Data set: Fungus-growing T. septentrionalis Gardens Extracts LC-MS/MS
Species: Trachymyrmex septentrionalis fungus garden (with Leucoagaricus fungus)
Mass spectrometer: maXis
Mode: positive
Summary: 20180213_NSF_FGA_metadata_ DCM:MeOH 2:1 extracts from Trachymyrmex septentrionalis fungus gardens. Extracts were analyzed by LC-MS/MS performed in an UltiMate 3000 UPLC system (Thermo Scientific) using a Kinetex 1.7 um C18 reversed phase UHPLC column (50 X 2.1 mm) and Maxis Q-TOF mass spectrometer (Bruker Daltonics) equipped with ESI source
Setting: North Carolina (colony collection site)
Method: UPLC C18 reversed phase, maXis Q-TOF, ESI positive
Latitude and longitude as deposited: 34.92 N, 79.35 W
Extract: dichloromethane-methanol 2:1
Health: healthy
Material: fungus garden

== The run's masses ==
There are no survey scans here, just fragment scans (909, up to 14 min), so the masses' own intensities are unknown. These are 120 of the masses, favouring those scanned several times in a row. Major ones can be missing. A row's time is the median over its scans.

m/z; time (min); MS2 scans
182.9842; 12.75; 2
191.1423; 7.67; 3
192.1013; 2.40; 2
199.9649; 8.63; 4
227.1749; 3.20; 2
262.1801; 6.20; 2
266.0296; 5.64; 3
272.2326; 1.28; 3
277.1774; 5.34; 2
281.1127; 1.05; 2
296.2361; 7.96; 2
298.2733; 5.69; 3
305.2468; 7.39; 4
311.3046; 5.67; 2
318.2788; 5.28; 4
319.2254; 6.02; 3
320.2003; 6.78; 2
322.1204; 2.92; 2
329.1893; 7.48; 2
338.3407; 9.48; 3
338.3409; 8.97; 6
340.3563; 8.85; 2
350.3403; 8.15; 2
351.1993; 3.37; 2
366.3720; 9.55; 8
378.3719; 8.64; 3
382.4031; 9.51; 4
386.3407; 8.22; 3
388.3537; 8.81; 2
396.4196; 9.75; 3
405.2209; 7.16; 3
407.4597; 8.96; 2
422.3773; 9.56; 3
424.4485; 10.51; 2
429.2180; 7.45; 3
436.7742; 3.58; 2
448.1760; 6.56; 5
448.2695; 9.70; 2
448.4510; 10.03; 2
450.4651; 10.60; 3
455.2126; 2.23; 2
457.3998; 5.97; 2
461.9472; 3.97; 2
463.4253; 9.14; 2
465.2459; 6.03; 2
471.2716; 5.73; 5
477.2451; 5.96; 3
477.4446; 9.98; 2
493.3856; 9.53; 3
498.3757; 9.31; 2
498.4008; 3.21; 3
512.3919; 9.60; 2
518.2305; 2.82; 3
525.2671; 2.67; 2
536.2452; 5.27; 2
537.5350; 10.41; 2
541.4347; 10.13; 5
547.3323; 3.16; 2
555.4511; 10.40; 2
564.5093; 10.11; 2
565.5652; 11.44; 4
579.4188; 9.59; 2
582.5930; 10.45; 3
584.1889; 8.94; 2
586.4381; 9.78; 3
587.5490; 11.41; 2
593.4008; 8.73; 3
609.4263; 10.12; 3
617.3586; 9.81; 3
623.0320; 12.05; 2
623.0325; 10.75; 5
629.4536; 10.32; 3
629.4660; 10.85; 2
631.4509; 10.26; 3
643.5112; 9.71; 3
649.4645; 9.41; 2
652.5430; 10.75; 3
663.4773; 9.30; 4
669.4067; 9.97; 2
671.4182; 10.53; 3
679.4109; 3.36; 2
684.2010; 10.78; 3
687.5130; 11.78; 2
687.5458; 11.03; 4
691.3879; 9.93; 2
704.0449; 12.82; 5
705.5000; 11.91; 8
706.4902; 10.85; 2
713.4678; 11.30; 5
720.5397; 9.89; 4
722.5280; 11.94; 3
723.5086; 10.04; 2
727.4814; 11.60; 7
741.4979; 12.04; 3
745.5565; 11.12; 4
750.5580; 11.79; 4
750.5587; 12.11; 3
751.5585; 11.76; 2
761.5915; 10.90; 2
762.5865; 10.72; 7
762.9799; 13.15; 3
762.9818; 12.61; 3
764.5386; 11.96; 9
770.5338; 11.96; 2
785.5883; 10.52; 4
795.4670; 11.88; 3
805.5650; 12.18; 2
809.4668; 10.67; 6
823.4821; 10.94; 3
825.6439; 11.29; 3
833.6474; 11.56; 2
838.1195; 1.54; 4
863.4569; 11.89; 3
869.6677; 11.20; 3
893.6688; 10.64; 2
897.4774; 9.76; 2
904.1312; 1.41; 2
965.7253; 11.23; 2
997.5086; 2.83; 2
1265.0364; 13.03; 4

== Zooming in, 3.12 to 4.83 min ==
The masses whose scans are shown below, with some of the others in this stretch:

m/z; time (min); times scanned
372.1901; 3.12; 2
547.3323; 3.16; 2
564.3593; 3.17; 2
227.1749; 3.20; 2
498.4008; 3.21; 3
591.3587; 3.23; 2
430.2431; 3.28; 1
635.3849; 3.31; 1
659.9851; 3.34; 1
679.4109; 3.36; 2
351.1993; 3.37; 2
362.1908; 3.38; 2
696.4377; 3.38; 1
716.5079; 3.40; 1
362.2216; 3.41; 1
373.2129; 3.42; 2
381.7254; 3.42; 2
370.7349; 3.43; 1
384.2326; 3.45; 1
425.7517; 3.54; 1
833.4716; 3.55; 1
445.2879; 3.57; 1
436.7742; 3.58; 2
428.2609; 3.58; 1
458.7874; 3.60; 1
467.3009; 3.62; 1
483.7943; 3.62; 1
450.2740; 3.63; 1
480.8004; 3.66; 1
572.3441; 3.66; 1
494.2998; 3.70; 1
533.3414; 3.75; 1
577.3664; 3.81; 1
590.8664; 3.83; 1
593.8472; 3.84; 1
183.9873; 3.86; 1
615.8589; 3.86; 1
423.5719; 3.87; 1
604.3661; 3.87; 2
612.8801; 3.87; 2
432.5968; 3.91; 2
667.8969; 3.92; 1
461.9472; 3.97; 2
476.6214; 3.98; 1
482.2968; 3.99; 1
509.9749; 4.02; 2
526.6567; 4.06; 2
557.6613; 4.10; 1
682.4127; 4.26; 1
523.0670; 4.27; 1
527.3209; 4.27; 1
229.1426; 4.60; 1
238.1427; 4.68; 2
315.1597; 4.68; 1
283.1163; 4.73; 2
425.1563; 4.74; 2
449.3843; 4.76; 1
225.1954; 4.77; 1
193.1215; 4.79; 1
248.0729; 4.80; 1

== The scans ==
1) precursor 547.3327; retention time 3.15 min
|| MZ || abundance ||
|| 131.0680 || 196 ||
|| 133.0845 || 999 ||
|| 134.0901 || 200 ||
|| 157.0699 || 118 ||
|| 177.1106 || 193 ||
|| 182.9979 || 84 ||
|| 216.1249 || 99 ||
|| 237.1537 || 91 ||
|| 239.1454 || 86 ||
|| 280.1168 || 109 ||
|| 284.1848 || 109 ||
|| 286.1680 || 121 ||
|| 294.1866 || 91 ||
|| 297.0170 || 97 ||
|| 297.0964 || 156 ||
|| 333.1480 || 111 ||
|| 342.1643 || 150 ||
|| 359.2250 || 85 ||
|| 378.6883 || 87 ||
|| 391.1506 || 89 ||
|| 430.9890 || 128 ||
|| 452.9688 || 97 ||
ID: Best ion formula, uncertain: C24H51O13+. This ion alone may not settle the call.

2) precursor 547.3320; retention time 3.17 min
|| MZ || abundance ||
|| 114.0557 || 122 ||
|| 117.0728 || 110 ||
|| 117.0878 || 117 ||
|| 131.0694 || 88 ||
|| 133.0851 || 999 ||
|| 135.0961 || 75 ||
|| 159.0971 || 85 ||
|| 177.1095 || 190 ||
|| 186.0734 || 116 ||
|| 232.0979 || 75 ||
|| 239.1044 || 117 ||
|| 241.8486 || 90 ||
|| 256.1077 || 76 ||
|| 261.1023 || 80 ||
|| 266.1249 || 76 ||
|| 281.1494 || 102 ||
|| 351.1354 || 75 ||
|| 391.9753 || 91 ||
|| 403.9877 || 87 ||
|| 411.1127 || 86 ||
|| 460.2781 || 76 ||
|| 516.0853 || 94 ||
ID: Best ion formula, uncertain: C24H51O13+. This ion alone may not settle the call. Confidence 0.85.
Peak assignments: m/z 133.0851 C6H13O3+; m/z 131.0694 C6H11O3+

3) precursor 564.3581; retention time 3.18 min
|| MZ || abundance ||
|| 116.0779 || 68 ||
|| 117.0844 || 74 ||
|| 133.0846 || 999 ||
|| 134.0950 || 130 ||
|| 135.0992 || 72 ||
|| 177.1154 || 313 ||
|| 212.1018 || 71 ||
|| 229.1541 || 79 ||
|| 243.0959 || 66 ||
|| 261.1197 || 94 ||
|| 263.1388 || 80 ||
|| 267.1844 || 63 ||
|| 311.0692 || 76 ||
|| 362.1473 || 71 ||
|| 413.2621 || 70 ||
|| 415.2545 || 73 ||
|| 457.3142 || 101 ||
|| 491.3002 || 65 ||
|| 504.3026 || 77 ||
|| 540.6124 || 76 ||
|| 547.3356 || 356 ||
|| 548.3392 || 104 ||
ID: The ion is C24H54NO13+.

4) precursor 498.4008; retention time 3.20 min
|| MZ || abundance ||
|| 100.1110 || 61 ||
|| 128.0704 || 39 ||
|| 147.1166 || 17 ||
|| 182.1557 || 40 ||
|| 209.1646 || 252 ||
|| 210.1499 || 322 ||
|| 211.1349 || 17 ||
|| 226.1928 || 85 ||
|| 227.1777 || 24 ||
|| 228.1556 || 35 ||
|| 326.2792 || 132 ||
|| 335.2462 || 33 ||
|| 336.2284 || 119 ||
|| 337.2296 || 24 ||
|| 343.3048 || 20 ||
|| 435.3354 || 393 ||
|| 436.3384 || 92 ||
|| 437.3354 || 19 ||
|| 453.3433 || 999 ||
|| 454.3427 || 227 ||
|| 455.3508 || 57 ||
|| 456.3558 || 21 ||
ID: Best ion formula, uncertain: C25H56NO8+. This spectrum alone may not be enough to confirm it. Confidence 0.51.
Peak assignments: m/z 453.3433 C23H49O8+ (C2H7N lost); m/z 435.3354 C23H47O7+; m/z 210.1499 C12H20NO2+

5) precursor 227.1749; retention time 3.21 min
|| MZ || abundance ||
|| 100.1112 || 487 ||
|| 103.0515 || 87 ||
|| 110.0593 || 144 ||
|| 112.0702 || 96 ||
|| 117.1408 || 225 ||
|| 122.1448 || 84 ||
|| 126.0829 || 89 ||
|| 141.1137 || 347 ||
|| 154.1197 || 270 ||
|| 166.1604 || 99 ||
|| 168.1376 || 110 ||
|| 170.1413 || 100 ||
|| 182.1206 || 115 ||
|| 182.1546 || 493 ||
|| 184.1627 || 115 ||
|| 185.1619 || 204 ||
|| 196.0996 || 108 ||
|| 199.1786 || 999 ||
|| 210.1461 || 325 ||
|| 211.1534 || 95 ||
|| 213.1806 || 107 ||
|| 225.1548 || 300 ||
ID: Likely formula C12H22N2O2 ([M+H]+, ion C12H23N2O2+).

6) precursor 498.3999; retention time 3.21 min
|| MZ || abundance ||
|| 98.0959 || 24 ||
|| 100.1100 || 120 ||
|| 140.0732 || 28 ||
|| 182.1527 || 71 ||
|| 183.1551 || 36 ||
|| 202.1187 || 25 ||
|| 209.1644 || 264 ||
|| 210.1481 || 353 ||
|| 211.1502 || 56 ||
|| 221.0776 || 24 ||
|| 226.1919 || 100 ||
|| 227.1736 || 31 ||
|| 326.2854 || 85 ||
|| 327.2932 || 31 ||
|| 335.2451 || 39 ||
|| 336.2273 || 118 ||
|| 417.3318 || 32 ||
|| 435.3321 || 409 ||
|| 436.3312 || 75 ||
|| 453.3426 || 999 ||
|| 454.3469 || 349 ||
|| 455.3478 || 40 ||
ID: Best ion formula, uncertain: C25H56NO8+. This spectrum alone may not be enough to confirm it. Confidence 0.67.
Peak assignments: m/z 453.3426 C23H49O8+ (C2H7N lost); m/z 435.3321 C23H47O7+; m/z 210.1481 C12H20NO2+; m/z 182.1527 C11H20NO+

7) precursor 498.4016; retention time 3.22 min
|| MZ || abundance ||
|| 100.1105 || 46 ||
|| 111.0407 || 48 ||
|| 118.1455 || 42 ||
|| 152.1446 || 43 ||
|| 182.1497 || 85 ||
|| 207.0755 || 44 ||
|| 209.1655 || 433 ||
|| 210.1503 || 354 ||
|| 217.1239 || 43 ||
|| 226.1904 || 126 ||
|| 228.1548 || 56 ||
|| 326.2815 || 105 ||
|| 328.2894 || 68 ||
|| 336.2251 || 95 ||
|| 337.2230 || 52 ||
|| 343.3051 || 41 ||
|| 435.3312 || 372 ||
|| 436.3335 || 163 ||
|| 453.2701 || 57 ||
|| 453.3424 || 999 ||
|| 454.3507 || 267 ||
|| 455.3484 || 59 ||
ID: Best ion formula, uncertain: C25H56NO8+. This spectrum alone may not be enough to confirm it. Confidence 0.52.
Peak assignments: m/z 453.3424 C23H49O8+ (C2H7N lost); m/z 435.3312 C23H47O7+; m/z 217.1239 C14H17O2+; m/z 210.1503 C12H20NO2+; m/z 152.1446 C10H18N+

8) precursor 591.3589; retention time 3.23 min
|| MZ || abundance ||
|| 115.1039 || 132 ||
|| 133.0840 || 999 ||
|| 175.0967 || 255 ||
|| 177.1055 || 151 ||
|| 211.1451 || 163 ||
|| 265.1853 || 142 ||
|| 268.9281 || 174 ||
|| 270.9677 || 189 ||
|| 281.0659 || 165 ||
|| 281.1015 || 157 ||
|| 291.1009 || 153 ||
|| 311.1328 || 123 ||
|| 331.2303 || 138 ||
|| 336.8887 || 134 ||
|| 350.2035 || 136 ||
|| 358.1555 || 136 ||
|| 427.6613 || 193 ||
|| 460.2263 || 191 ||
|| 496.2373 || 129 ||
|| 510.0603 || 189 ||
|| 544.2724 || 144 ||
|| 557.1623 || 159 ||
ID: Best ion formula, uncertain: C26H55O14+. This scan alone may not settle the call. Some main peaks are unassigned, so the spectrum may be mixed.

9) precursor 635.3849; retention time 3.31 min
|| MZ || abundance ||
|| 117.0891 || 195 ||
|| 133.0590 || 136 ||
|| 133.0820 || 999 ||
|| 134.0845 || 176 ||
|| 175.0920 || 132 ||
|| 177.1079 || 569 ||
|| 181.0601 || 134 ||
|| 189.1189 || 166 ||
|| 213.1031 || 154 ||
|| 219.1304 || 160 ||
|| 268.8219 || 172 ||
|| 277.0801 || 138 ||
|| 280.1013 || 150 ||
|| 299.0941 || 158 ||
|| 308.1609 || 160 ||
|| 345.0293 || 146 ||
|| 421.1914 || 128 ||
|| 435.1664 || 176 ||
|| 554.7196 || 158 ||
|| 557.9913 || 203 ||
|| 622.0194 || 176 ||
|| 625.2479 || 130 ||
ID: Best ion formula, uncertain: C28H59O15+. This ion alone may not settle the call. Some main peaks are unassigned, so the spectrum may be mixed.

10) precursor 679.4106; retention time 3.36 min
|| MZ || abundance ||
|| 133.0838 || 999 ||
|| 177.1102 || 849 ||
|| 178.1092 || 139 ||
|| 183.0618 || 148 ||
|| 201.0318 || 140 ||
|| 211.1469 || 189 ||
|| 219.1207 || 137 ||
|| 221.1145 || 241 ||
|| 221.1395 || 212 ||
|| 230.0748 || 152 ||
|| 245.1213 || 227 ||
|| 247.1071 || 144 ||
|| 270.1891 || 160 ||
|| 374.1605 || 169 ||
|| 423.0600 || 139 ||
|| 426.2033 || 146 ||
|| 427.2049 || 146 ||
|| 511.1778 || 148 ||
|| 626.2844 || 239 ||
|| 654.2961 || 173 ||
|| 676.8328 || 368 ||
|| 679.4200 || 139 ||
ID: Best ion formula, uncertain: C30H63O16+. This ion alone may not settle the call. Some main peaks are unassigned, so the spectrum may be mixed.

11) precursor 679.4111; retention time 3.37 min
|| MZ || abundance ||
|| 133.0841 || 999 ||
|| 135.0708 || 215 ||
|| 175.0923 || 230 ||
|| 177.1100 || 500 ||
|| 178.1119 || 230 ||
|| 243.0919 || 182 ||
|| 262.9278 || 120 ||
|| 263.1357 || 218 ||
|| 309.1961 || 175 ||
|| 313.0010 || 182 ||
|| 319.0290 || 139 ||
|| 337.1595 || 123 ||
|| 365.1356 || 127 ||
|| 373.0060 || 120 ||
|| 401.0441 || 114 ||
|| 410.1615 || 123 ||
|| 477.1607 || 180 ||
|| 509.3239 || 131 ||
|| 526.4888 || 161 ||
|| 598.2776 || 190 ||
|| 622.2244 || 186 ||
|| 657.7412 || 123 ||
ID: Best ion formula, uncertain: C30H63O16+. This ion alone may not settle the call. Some main peaks are unassigned, so the spectrum may be mixed.

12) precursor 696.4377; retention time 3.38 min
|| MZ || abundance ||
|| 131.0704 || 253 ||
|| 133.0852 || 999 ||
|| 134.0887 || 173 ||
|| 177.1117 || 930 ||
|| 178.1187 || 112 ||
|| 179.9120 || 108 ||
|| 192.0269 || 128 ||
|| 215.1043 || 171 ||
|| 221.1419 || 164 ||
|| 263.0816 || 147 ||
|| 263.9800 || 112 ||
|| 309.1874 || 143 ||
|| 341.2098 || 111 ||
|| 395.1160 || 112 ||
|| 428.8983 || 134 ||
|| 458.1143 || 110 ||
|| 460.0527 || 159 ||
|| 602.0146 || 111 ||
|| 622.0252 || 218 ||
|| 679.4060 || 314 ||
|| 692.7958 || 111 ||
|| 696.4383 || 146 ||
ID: C30H62O16, seen as [M+NH4]+; assigned to HO-PEG15-OH, OCCOCCOCCOCCOCCOCCOCCOCCOCCOCCOCCOCCOCCOCCOCCO. Confidence 0.94. Likely class: Organooxygen compounds.
Structure candidates for C30H62O16 [M+NH4]+, most likely first: HO-PEG15-OH, OCCOCCOCCOCCOCCOCCOCCOCCOCCOCCOCCOCCOCCOCCOCCO, p=94%; not listed, p=6%
Peak assignments: m/z 696.4383 precursor; m/z 341.2098 C22H29O3+; m/z 309.1874 C21H25O2+; m/z 221.1419 C13H19NO2+•; m/z 177.1117 C8H17O4+ (*CCOCCOCCOCCO); m/z 133.0852 C6H13O3+ (*CCOCCOCCO); m/z 131.0704 C6H11O3+

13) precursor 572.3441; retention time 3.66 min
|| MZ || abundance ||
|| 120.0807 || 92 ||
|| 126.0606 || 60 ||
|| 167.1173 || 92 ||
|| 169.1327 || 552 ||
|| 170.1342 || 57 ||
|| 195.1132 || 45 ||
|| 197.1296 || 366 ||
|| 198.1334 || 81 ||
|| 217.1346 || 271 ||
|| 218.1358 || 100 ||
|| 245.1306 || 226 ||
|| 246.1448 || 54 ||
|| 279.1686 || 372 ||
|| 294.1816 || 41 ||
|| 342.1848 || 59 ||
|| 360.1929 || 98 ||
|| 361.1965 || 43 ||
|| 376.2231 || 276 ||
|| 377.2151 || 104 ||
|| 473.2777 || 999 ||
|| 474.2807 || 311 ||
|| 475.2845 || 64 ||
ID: Tentatively CC(C)CC(NC(=O)C(Cc1ccccc1)NC(=O)C1CCCN1C(=O)C1CCCN1C(=O)C(N)C(C)C)C(=O)O or a related isomer (C30H45N5O6, [M+H]+). Confidence 0.52. Likely class: Polypeptides.
Structure candidates for C30H45N5O6 [M+H]+, most likely first: CC(C)CC(NC(=O)C(Cc1ccccc1)NC(=O)C1CCCN1C(=O)C1CCCN1C(=O)C(N)C(C)C)C(=O)O, p=30%; CCC(C)C(NC(=O)C(Cc1ccccc1)NC(=O)C1CCCN1C(=O)C1CCCN1C(=O)C(N)C(C)C)C(=O)O (in silico), p=3%; not listed, p=67%
Peak assignments: m/z 473.2777 C25H37N4O5+ (C5H9NO lost); m/z 377.2151 C28H27N+•; m/z 376.2231 C20H30N3O4+; m/z 360.1929 C19H26N3O4+; m/z 294.1816 C15H24N3O3+; m/z 246.1448 C10H20N3O4+; m/z 245.1306 C14H17N2O2+; m/z 217.1346 C13H17N2O+; m/z 197.1296 C10H17N2O2+; m/z 195.1132 C10H15N2O2+; m/z 167.1173 C9H15N2O+; m/z 120.0807 C8H10N+

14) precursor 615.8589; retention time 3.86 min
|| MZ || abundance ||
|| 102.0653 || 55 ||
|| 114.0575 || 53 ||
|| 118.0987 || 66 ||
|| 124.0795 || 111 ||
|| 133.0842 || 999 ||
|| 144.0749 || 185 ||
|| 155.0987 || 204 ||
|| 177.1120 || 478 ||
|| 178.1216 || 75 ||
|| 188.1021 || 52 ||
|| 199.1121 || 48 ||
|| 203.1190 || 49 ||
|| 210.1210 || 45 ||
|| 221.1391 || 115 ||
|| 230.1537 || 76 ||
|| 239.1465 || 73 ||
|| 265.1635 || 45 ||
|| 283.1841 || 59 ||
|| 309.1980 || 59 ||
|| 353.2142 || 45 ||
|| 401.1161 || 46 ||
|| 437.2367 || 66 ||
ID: By mass alone: 118.0987 C4H12N3O+, 102.0653 C3H8N3O+.

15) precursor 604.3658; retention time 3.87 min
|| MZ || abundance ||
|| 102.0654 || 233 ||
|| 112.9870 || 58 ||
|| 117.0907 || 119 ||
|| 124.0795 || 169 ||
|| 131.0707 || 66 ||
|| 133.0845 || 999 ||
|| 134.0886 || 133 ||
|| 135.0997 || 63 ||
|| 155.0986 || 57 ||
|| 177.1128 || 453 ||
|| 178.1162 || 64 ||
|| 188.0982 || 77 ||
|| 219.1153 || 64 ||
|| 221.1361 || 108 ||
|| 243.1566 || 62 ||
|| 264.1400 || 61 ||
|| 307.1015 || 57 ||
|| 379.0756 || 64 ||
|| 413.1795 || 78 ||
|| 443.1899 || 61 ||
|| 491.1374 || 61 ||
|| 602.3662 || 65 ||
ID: By mass alone: 102.0654 C3H8N3O+.

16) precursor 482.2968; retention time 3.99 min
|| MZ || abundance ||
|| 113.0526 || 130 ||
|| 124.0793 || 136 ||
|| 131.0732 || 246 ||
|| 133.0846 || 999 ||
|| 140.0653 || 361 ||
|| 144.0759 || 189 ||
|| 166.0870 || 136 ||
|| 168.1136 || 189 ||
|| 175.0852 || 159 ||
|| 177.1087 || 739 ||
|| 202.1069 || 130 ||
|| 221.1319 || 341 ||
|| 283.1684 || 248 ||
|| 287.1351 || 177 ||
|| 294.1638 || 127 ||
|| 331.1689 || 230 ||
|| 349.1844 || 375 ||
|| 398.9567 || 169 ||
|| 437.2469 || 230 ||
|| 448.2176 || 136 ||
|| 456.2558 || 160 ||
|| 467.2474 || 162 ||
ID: By mass alone: 144.0759 C5H10N3O2+.

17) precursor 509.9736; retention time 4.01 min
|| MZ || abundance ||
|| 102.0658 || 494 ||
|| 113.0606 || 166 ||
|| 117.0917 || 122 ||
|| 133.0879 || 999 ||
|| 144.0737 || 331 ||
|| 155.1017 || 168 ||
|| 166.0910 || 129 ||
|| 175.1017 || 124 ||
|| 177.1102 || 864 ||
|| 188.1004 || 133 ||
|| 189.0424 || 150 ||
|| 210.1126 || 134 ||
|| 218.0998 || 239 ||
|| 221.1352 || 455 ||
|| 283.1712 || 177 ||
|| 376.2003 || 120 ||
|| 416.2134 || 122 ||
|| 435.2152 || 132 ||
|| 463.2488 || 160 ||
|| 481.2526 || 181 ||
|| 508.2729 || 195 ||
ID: By mass alone: 117.0917 C6H13O2+, 113.0606 C6H9O2+.

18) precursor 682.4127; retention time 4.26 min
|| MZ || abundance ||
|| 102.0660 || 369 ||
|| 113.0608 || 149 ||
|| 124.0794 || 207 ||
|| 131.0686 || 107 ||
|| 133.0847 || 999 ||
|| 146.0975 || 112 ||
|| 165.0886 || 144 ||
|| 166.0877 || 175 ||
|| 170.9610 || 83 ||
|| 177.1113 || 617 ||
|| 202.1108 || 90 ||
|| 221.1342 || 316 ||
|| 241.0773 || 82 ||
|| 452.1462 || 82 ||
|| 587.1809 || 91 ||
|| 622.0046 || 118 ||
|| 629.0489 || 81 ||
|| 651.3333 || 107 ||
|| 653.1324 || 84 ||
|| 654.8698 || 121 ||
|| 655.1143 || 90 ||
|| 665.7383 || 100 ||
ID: By mass alone: 166.0877 C9H12NO2+, 146.0975 C10H12N+, 113.0608 C6H9O2+.

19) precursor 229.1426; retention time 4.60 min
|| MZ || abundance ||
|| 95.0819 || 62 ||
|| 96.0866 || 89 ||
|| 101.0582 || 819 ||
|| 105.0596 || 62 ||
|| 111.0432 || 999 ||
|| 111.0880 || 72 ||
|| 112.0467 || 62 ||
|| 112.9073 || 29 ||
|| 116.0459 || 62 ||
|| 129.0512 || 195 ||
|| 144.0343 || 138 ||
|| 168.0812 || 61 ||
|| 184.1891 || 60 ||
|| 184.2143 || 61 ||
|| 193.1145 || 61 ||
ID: Best ion formula, uncertain: C12H21O4+. This spectrum alone may not be enough to confirm it.

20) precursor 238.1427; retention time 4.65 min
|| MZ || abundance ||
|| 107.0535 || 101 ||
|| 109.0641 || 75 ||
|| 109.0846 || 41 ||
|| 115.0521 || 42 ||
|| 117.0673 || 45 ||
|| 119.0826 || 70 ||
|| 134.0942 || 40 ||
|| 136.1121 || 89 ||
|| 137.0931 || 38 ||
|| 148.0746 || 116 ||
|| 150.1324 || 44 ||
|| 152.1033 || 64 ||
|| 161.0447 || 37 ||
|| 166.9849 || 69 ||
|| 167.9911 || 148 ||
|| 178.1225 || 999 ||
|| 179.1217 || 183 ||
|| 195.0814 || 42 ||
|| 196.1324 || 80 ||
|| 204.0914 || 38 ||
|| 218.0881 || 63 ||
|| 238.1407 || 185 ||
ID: Likely formula C13H19NO3 ([M+H]+, ion C13H20NO3+). This scan alone may not settle the call. Confidence 0.79.
Peak assignments: m/z 196.1324 C11H18NO2+ (C2H2O lost); m/z 178.1225 C11H16NO+ (C2H4O2 lost); m/z 148.0746 C9H10NO+ (C4H10O2 lost); m/z 136.1121 C9H14N+; m/z 109.0641 C7H9O+

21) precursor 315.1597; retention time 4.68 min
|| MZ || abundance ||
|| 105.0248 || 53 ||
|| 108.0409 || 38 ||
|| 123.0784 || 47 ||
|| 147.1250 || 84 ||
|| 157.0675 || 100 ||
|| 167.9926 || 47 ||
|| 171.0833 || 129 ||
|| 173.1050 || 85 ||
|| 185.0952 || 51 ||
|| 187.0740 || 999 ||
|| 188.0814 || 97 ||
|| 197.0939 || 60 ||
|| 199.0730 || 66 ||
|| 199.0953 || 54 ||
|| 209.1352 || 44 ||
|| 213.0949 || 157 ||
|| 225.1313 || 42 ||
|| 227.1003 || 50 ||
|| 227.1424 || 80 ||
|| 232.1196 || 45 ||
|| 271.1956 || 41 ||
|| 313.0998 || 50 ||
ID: Likely formula C19H22O4 ([M+H]+, ion C19H23O4+). This scan alone may not settle the call. Confidence 0.73.
Peak assignments: m/z 227.1424 C16H19O+ (C3H4O3 lost); m/z 199.0953 C10H15O4+; m/z 187.0740 C12H11O2+; m/z 185.0952 C13H13O+

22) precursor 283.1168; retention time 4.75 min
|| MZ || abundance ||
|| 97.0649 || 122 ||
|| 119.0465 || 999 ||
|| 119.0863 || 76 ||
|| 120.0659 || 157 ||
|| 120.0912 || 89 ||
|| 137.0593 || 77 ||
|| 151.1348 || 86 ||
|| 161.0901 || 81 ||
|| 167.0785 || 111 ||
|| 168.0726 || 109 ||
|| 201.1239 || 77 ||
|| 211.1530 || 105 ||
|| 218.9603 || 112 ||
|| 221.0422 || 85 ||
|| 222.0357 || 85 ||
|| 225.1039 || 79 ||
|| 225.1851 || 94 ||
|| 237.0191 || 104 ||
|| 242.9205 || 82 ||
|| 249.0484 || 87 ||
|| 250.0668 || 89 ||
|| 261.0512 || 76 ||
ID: By mass alone: 120.0659 C4H10NO3+, 119.0863 C9H11+.

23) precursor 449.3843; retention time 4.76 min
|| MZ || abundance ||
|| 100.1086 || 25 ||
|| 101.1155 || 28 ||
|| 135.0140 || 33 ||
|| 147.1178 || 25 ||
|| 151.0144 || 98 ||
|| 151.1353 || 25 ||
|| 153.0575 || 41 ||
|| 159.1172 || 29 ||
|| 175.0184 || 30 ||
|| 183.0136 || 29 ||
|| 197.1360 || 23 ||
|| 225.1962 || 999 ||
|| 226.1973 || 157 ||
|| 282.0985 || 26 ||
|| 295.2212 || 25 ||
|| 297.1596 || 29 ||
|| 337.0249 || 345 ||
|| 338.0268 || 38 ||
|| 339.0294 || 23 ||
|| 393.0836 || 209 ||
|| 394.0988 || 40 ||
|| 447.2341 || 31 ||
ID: The ion is C26H49N4O2+. This scan alone may not settle the call. Confidence 0.97.
Peak assignments: m/z 225.1962 C13H25N2O+

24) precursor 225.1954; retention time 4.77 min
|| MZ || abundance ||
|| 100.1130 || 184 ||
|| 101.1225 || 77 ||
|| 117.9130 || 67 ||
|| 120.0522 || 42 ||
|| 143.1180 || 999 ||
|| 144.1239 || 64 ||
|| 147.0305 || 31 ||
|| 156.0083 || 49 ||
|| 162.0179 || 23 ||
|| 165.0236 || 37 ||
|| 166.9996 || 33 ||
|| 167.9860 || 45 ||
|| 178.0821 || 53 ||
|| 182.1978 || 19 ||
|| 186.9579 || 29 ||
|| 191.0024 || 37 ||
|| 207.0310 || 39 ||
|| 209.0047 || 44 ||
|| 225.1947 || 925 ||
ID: Best ion formula, uncertain: C13H25N2O+. This spectrum alone may not be enough to confirm it. Confidence 0.60.
Structure candidates for C13H24N2O [M+H]+, most likely first: Dicyclohexylurea, O=C(NC1CCCCC1)NC1CCCCC1, p=50%; not listed, p=50%
Peak assignments: m/z 225.1947 precursor; m/z 143.1180 C7H15N2O+ (C6H10 lost); m/z 100.1130 C6H14N+

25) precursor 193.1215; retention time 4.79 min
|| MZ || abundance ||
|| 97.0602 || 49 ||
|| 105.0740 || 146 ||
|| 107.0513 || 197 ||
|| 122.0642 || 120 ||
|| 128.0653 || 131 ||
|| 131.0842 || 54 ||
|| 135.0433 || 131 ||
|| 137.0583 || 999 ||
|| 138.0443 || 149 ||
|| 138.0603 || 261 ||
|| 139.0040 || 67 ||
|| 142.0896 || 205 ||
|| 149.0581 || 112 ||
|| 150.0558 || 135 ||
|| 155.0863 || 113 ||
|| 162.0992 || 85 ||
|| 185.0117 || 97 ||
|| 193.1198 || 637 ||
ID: Losses from the precursor: C4H8 to 137.0583.

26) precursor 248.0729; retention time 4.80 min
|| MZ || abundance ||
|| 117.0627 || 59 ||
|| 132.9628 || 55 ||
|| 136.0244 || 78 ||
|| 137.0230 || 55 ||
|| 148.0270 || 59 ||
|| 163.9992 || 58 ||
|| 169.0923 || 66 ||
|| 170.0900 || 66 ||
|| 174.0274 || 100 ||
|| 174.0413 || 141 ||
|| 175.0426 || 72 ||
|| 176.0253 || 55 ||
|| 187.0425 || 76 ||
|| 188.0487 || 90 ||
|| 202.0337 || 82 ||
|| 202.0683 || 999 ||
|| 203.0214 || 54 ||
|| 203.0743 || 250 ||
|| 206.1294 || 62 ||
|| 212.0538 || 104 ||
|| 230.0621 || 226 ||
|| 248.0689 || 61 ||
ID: Best ion formula, uncertain: C13H14NO2S+. Confidence 0.57.
Peak assignments: m/z 230.0621 C13H12NOS+ (H2O lost); m/z 212.0538 C13H10NS+ (2 H2O lost); m/z 202.0683 C12H12NS+ (CH2O2 lost); m/z 202.0337 C11H8NOS+ (C2H6O lost)

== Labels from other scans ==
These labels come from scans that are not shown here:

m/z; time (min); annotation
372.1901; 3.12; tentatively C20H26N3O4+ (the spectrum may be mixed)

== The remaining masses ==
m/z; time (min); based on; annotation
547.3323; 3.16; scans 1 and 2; tentatively C24H51O13+
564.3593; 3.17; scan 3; probably C24H54NO13+, in a PEG-type series, so probably a contaminant
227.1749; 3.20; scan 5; probably C12H22N2O2 [M+H]+
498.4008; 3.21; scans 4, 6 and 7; tentatively C25H56NO8+
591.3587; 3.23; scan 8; tentatively C26H55O14+ (the spectrum may be mixed)
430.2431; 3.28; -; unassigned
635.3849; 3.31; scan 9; tentatively C28H59O15+ (the spectrum may be mixed)
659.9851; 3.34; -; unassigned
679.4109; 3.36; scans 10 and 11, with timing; probably [M+H]+ of the molecule that gives 696.4377 (HO-PEG15-OH), usually a lab contaminant
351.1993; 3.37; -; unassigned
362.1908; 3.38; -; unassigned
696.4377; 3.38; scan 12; HO-PEG15-OH, C30H62O16 [M+NH4]+, usually a lab contaminant
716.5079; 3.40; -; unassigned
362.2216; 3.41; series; probably a PEG-type polymer or detergent, one of a series with steps of C2H4O
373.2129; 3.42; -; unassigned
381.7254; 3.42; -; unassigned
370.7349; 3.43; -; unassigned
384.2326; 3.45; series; probably a PEG-type polymer or detergent, one of a series with steps of C2H4O
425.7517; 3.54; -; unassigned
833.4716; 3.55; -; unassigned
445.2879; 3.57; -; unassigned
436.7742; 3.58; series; probably a PEG-type polymer or detergent, one of a series with steps of C2H4O
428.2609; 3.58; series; probably a PEG-type polymer or detergent, one of a series with steps of C2H4O
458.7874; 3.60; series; probably a PEG-type polymer or detergent, one of a series with steps of C2H4O
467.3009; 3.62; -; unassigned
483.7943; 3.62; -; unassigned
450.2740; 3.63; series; probably a PEG-type polymer or detergent, one of a series with steps of C2H4O
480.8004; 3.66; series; probably a PEG-type polymer or detergent, one of a series with steps of C2H4O
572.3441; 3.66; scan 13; tentatively CC(C)CC(NC(=O)C(Cc1ccccc1)NC(=O)C1CCCN1C(=O)C1CCCN1C(=O)C(N)C(C)C)C(=O)O or an isomer, C30H45N5O6 [M+H]+
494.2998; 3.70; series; probably a PEG-type polymer or detergent, one of a series with steps of C2H4O
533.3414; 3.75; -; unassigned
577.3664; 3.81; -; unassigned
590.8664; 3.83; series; probably a PEG-type polymer or detergent, one of a series with steps of C2H4O
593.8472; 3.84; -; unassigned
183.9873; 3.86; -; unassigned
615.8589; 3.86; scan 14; unassigned
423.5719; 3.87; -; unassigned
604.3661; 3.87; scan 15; unassigned
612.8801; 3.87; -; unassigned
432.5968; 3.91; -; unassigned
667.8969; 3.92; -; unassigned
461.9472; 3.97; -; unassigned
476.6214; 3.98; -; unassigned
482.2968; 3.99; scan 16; unassigned
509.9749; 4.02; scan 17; unassigned
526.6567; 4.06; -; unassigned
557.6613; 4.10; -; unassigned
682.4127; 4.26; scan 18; unassigned
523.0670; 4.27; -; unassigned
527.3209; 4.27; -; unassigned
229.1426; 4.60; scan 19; tentatively C12H21O4+
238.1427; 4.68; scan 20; probably C13H19NO3 [M+H]+
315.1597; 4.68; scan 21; probably C19H22O4 [M+H]+
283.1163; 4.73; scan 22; unassigned
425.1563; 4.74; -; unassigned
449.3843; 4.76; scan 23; probably C26H49N4O2+
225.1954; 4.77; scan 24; tentatively C13H25N2O+
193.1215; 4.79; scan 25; unassigned
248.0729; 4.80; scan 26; tentatively C13H14NO2S+

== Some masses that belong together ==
- At 3.38 min, 2 masses probably come from one molecule, HO-PEG15-OH (C30H62O16), usually a lab contaminant: 696.4377 [M+NH4]+ and 679.4109 [M+H]+.